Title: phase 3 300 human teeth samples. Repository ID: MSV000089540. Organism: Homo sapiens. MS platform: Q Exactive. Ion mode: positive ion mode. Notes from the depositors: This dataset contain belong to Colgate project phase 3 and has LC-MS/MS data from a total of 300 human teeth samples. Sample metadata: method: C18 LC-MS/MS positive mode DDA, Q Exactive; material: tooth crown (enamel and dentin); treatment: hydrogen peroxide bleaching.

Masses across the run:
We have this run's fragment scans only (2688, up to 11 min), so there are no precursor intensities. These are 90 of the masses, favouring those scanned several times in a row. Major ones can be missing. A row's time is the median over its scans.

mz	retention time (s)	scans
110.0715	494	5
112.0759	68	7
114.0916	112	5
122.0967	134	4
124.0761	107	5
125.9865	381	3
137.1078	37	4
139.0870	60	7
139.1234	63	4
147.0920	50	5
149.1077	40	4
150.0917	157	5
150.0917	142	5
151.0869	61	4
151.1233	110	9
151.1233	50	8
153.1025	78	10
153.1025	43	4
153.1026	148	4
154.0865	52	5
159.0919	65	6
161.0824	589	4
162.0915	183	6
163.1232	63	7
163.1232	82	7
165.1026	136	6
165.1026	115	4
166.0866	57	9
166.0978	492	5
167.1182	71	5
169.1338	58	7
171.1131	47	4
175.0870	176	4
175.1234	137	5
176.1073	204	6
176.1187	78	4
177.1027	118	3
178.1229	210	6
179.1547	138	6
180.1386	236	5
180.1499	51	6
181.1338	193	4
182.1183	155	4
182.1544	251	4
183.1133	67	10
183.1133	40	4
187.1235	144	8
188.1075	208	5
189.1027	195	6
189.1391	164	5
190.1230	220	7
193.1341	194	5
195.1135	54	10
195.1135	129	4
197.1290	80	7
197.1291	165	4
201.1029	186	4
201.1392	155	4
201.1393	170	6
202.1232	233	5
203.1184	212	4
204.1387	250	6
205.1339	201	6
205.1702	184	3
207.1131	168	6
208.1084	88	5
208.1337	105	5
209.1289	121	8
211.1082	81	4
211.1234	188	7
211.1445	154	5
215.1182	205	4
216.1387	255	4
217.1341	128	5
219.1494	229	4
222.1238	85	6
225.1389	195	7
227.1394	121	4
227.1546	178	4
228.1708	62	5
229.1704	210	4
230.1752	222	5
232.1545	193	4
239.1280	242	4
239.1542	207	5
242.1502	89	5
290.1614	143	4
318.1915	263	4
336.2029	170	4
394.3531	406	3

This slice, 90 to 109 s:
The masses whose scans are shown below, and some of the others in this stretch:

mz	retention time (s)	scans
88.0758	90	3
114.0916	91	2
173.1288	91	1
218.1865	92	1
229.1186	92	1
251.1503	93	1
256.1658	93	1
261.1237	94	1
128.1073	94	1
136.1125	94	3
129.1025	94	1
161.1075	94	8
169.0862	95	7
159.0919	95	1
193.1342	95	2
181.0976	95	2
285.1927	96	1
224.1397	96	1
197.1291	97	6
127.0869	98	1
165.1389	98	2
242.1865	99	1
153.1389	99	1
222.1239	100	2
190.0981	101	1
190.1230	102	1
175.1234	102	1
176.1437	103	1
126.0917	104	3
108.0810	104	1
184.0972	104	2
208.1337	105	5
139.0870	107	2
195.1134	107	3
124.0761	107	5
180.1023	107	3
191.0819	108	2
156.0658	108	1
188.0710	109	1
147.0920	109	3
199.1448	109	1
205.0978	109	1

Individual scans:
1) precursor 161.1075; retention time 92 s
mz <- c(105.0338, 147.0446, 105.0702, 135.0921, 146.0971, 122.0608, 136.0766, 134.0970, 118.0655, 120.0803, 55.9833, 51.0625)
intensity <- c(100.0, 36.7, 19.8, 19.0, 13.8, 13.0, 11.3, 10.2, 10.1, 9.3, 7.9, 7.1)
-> Ion formula probably C10H13N2+. A better scan would help confirm this. Much of the strong signal is not assigned to this ion.

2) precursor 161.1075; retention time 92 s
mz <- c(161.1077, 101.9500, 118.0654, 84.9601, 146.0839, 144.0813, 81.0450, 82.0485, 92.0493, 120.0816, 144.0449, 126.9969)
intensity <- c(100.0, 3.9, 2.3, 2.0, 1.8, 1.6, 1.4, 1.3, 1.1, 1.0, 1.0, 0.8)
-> Ion C10H13N2+, likely [M+H]+ of C10H12N2; structure open.
Candidates for C10H12N2 [M+H]+, with the chance of each: 11% 4-(5-methyl-3-pyridinyl)but-3-yn-2-amine, Cc1cncc(C#CC(C)N)c1; 89% not listed
Assigned peaks: 81.0450: C4H5N2+; 92.0493: C6H6N+; 118.0654: C8H8N+; 120.0816: C8H10N+; 144.0813: C10H10N+; 146.0839: C9H10N2+•; 161.1077: C10H13N2+ (precursor)

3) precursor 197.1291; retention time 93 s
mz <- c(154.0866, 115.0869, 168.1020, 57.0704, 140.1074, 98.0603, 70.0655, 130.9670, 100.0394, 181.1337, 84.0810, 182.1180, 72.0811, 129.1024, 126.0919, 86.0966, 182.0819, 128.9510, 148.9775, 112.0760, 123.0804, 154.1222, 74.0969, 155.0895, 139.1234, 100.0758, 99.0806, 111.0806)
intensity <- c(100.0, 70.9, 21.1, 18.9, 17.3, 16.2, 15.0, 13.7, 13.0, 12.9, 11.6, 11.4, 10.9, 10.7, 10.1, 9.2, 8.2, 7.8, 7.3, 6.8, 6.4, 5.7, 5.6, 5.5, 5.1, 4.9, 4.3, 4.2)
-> Ion formula probably C10H17N2O2+.
Assigned peaks: 57.0704: C4H9+; 70.0655: C4H8N+; 72.0811: C4H10N+; 74.0969: C4H12N+; 84.0810: C5H10N+; 86.0966: C5H12N+; 98.0603: C5H8NO+; 99.0806: C6H11O+; 100.0394: C4H6NO2+; 100.0758: C5H10NO+; 111.0806: C7H11O+; 112.0760: C6H10NO+; 115.0869: C5H11N2O+; 123.0804: C8H11O+; 126.0919: C7H12NO+; 129.1024: C6H13N2O+; 139.1234: C8H15N2+; 140.1074: C8H14NO+; 154.0866: C8H12NO2+; 154.1222: C9H16NO+; 168.1020: C9H14NO2+

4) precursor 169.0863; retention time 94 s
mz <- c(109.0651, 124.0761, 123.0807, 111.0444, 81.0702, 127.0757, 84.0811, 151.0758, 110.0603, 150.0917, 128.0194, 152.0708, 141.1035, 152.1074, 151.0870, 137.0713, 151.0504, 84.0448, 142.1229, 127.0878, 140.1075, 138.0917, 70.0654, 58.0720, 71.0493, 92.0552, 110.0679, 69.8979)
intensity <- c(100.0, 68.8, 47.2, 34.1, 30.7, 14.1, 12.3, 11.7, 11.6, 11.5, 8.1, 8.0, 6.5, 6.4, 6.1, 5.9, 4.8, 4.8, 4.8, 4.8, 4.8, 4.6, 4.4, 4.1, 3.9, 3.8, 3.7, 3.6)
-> Losses from the precursor: H2O to 151.0758, C2H2O to 127.0757, CH2O2 to 123.0807, C2H4O2 to 109.0651. Low-mass fragments fit 151.0758 C9H11O2+, 137.0713 C7H9N2O+, 127.0757 C7H11O2+, 124.0761 C7H10NO+, 123.0807 C8H11O+, 111.0444 C6H7O2+, 110.0603 C6H8NO+, 109.0651 C7H9O+, 81.0702 C6H9+.

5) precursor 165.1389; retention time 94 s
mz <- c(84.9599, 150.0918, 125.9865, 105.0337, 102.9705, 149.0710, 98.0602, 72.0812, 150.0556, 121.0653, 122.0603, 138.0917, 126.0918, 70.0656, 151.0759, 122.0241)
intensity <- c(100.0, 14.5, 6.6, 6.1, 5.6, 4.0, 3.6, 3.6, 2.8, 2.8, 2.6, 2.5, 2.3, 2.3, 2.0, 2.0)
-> Composition C10H17N2+; not identified further. A better scan would help confirm this. Much of the strong signal is not assigned to this ion.

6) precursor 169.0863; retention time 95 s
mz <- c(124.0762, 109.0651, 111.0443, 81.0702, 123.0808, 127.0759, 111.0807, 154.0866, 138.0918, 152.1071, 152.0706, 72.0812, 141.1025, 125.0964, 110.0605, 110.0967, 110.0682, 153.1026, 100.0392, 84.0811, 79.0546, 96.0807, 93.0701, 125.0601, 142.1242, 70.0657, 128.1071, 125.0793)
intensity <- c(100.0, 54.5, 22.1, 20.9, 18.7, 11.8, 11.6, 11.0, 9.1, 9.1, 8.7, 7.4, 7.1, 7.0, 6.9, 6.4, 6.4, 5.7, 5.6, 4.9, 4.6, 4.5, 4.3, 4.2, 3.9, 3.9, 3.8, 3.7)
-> Ion C9H13O3+, likely [M+H]+ of C9H12O3; structure open.
Assigned peaks: 79.0546: C6H7+; 81.0702: C6H9+; 93.0701: C7H9+; 109.0651: C7H9O+; 111.0443: C6H7O2+; 111.0807: C7H11O+; 123.0808: C8H11O+; 125.0601: C7H9O2+; 125.0964: C8H13O+; 127.0759: C7H11O2+

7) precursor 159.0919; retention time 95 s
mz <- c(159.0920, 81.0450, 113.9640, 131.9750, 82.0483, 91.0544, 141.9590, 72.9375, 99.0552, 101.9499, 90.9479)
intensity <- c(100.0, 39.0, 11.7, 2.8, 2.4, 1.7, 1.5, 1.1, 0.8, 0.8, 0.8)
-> Tentatively 5-benzyl-1H-imidazole, c1ccc(Cc2cnc[nH]2)cc1 (C10H10N2, [M+H]+). Likely class: Benzene and substituted derivatives.
Candidates for C10H10N2 [M+H]+, with the chance of each: 65% 5-benzyl-1H-imidazole, c1ccc(Cc2cnc[nH]2)cc1; 35% not listed
Assigned peaks: 81.0450: C4H5N2+; 91.0544: C7H7+; 159.0920: C10H11N2+ (precursor)

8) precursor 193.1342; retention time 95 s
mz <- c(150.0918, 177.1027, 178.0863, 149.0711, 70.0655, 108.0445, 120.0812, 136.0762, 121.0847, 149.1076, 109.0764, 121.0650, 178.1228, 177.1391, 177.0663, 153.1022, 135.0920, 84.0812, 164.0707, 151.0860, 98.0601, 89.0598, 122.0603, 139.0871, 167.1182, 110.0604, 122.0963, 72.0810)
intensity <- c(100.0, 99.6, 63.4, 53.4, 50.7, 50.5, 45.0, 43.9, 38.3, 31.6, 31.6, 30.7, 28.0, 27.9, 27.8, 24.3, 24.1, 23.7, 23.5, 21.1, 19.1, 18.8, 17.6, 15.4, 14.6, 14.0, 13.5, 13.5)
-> Ion C11H17N2O+, likely [M+H]+ of C11H16N2O; structure open. A better scan would help confirm this.
Assigned peaks: 70.0655: C4H8N+; 72.0810: C4H10N+; 84.0812: C5H10N+; 98.0601: C5H8NO+; 108.0445: C6H6NO+; 109.0764: C6H9N2+; 110.0604: C6H8NO+; 120.0812: C8H10N+; 121.0650: C8H9O+; 122.0603: C7H8NO+; 122.0963: C8H12N+; 135.0920: C8H11N2+; 136.0762: C8H10NO+; 139.0871: C7H11N2O+; 149.0711: C8H9N2O+; 149.1076: C9H13N2+; 150.0918: C9H12NO+; 151.0860: C8H11N2O+; 153.1022: C8H13N2O+; 167.1182: C9H15N2O+; 177.1027: C10H13N2O+

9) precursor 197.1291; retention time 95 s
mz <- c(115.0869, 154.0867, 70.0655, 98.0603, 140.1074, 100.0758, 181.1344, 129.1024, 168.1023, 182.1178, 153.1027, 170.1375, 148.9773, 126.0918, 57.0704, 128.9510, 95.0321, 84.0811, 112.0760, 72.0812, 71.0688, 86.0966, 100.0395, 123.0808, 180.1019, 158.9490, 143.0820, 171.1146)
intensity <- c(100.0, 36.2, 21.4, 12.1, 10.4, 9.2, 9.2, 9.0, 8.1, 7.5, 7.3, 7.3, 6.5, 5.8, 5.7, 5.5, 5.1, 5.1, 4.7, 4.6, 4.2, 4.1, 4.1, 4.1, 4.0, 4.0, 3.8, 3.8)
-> Ion formula probably C10H17N2O2+.
Assigned peaks: 57.0704: C4H9+; 70.0655: C4H8N+; 72.0812: C4H10N+; 84.0811: C5H10N+; 86.0966: C5H12N+; 98.0603: C5H8NO+; 100.0395: C4H6NO2+; 100.0758: C5H10NO+; 112.0760: C6H10NO+; 115.0869: C5H11N2O+; 123.0808: C8H11O+; 126.0918: C7H12NO+; 129.1024: C6H13N2O+; 140.1074: C8H14NO+; 153.1027: C8H13N2O+; 154.0867: C8H12NO2+; 168.1023: C9H14NO2+; 180.1019: C10H14NO2+

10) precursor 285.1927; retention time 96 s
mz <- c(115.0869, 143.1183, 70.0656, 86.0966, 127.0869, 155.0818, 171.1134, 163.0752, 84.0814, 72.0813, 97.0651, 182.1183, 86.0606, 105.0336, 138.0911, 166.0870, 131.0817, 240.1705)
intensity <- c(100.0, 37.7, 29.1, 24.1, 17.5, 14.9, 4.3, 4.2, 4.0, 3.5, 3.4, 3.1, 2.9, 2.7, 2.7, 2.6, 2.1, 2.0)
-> Ion formula probably C13H25N4O3+.
Assigned peaks: 70.0656: C4H8N+; 84.0814: C5H10N+; 86.0966: C5H12N+; 115.0869: C5H11N2O+; 127.0869: C6H11N2O+; 143.1183: C7H15N2O+; 155.0818: C7H11N2O2+; 163.0752: C10H11O2+; 171.1134: C8H15N2O2+

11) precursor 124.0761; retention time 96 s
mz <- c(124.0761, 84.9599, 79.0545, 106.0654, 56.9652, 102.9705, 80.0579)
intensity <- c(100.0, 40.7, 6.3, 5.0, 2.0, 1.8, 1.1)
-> Ion C7H10NO+, likely [M+H]+ of C7H9NO; structure open.

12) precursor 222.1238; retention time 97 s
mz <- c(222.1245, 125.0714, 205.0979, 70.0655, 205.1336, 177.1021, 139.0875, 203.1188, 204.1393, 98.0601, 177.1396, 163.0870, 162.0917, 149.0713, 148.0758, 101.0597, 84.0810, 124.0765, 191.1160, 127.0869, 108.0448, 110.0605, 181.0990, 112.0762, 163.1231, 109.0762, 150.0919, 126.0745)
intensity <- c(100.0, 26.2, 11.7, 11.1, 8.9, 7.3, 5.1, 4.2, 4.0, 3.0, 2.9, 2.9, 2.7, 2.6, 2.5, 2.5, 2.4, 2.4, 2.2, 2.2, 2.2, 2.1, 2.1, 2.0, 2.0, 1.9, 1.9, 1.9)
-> Ion C11H16N3O2+, likely [M+H]+ of C11H15N3O2; structure open.
Assigned peaks: 70.0655: C4H8N+; 84.0810: C5H10N+; 98.0601: C5H8NO+; 101.0597: C5H9O2+; 108.0448: C6H6NO+; 109.0762: C6H9N2+; 110.0605: C6H8NO+; 112.0762: C6H10NO+; 124.0765: C7H10NO+; 125.0714: C6H9N2O+; 127.0869: C6H11N2O+; 139.0875: C7H11N2O+; 148.0758: C9H10NO+; 149.0713: C8H9N2O+; 150.0919: C9H12NO+; 162.0917: C10H12NO+; 163.0870: C9H11N2O+; 163.1231: C10H15N2+; 177.1021: C10H13N2O+; 205.0979: C11H13N2O2+; 222.1245: C11H16N3O2+ (precursor)

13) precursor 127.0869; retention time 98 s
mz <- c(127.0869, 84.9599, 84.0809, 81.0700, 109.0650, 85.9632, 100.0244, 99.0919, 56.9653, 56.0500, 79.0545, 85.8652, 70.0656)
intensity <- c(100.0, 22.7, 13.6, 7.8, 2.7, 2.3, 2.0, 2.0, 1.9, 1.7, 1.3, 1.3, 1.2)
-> Ion formula probably C6H11N2O+.

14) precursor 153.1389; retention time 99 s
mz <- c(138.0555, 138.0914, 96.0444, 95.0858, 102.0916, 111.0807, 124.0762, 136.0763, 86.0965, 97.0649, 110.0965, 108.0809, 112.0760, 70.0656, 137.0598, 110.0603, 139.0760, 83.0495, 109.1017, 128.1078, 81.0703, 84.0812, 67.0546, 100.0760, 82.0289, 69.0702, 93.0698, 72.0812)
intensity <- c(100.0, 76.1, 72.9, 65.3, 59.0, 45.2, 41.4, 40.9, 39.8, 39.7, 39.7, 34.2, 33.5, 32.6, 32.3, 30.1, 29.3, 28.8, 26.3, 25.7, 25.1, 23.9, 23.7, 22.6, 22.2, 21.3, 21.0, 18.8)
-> Ion formula probably C9H17N2+. Much of the strong signal is not assigned to this ion.

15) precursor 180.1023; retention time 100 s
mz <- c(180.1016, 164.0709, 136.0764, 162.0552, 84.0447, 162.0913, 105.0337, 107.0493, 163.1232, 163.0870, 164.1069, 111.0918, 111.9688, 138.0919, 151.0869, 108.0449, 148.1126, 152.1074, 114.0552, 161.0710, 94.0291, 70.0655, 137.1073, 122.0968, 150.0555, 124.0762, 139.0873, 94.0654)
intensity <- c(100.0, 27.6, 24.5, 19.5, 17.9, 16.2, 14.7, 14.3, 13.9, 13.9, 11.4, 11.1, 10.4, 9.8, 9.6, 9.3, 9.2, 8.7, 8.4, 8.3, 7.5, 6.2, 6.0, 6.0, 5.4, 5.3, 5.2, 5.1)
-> Ion C10H14NO2+, likely [M+H]+ of C10H13NO2; structure open.
Assigned peaks: 70.0655: C4H8N+; 84.0447: C4H6NO+; 94.0291: C5H4NO+; 94.0654: C6H8N+; 105.0337: C7H5O+; 107.0493: C7H7O+; 108.0449: C6H6NO+; 114.0552: C5H8NO2+; 122.0968: C8H12N+; 124.0762: C7H10NO+; 136.0764: C8H10NO+; 138.0919: C8H12NO+; 150.0555: C8H8NO2+; 152.1074: C9H14NO+; 162.0913: C10H12NO+; 164.0709: C9H10NO2+; 180.1016: C10H14NO2+ (precursor)

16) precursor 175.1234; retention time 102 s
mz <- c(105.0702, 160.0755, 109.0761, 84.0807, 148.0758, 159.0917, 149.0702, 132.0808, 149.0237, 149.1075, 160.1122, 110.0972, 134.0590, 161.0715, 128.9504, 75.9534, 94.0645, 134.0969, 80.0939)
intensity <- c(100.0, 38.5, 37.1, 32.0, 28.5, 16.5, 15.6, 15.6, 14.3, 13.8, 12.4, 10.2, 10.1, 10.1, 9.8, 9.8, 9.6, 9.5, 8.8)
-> Composition C11H15N2+; not identified further. A better scan would help confirm this.
Assigned peaks: 84.0807: C5H10N+; 94.0645: C6H8N+; 105.0702: C8H9+; 109.0761: C6H9N2+; 110.0972: C7H12N+; 132.0808: C9H10N+; 134.0969: C9H12N+; 149.1075: C9H13N2+; 159.0917: C10H11N2+

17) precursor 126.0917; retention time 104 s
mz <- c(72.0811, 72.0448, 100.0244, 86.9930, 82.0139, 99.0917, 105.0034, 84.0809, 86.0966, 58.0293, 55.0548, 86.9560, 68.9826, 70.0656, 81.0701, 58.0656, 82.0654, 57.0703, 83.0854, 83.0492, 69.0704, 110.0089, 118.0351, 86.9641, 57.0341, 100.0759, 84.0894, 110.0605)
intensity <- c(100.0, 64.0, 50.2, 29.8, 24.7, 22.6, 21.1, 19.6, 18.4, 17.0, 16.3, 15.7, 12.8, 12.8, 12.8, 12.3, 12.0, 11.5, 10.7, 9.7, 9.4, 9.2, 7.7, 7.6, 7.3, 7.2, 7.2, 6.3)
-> Ion C7H12NO+, likely [M+H]+ of C7H11NO; structure open.
Assigned peaks: 55.0548: C4H7+; 57.0341: C3H5O+; 57.0703: C4H9+; 58.0293: C2H4NO+; 58.0656: C3H8N+; 69.0704: C5H9+; 70.0656: C4H8N+; 72.0448: C3H6NO+; 72.0811: C4H10N+; 81.0701: C6H9+; 82.0654: C5H8N+; 83.0492: C5H7O+; 83.0854: C6H11+; 84.0809: C5H10N+; 100.0759: C5H10NO+; 110.0605: C6H8NO+

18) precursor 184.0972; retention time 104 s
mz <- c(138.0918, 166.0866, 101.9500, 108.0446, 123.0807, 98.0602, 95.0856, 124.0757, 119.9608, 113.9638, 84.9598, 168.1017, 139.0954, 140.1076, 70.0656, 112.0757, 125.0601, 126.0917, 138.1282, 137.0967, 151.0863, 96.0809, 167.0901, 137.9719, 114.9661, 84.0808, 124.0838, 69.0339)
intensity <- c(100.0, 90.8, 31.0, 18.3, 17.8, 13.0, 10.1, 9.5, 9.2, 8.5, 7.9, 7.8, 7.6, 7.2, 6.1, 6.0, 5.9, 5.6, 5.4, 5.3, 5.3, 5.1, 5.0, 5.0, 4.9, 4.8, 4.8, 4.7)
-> Ion C9H14NO3+, likely [M+H]+ of C9H13NO3; structure open.
Assigned peaks: 69.0339: C4H5O+; 70.0656: C4H8N+; 84.0808: C5H10N+; 95.0856: C7H11+; 96.0809: C6H10N+; 98.0602: C5H8NO+; 108.0446: C6H6NO+; 112.0757: C6H10NO+; 123.0807: C8H11O+; 124.0757: C7H10NO+; 125.0601: C7H9O2+; 126.0917: C7H12NO+; 138.0918: C8H12NO+; 140.1076: C8H14NO+; 166.0866: C9H12NO2+

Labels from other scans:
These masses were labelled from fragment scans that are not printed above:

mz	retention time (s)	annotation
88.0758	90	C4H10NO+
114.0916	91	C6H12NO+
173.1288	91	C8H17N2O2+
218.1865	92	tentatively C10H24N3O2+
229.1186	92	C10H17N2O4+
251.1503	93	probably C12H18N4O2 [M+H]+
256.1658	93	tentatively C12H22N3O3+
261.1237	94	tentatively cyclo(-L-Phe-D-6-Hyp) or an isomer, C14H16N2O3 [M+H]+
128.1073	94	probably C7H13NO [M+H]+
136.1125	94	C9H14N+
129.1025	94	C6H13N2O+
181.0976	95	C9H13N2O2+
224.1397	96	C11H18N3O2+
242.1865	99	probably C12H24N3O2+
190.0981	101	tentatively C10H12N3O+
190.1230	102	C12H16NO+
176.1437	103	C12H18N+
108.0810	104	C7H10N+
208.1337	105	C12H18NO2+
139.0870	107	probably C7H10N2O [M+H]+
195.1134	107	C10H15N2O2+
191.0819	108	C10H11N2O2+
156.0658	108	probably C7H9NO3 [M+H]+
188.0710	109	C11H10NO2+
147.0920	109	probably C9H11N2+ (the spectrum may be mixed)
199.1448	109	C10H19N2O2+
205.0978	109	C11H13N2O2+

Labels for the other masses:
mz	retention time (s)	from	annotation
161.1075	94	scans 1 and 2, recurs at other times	probably C10H12N2 [M+H]+ (perhaps background, or a peak's tail)
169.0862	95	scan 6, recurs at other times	probably C9H12O3 [M+H]+ (perhaps background, or a peak's tail)
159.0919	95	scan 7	tentatively 5-benzyl-1H-imidazole, C10H10N2 [M+H]+
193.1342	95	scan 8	probably C11H16N2O [M+H]+
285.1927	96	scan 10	tentatively C13H25N4O3+
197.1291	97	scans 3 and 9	tentatively C10H17N2O2+
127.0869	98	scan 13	tentatively C6H11N2O+
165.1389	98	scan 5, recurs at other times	probably C10H17N2+ (the spectrum may be mixed) (perhaps background, or a peak's tail)
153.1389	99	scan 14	tentatively C9H17N2+ (the spectrum may be mixed)
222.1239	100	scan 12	probably C11H15N3O2 [M+H]+
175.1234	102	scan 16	probably C11H15N2+
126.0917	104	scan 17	probably C7H11NO [M+H]+
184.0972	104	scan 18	probably C9H13NO3 [M+H]+
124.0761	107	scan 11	probably C7H9NO [M+H]+
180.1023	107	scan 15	probably C10H13NO2 [M+H]+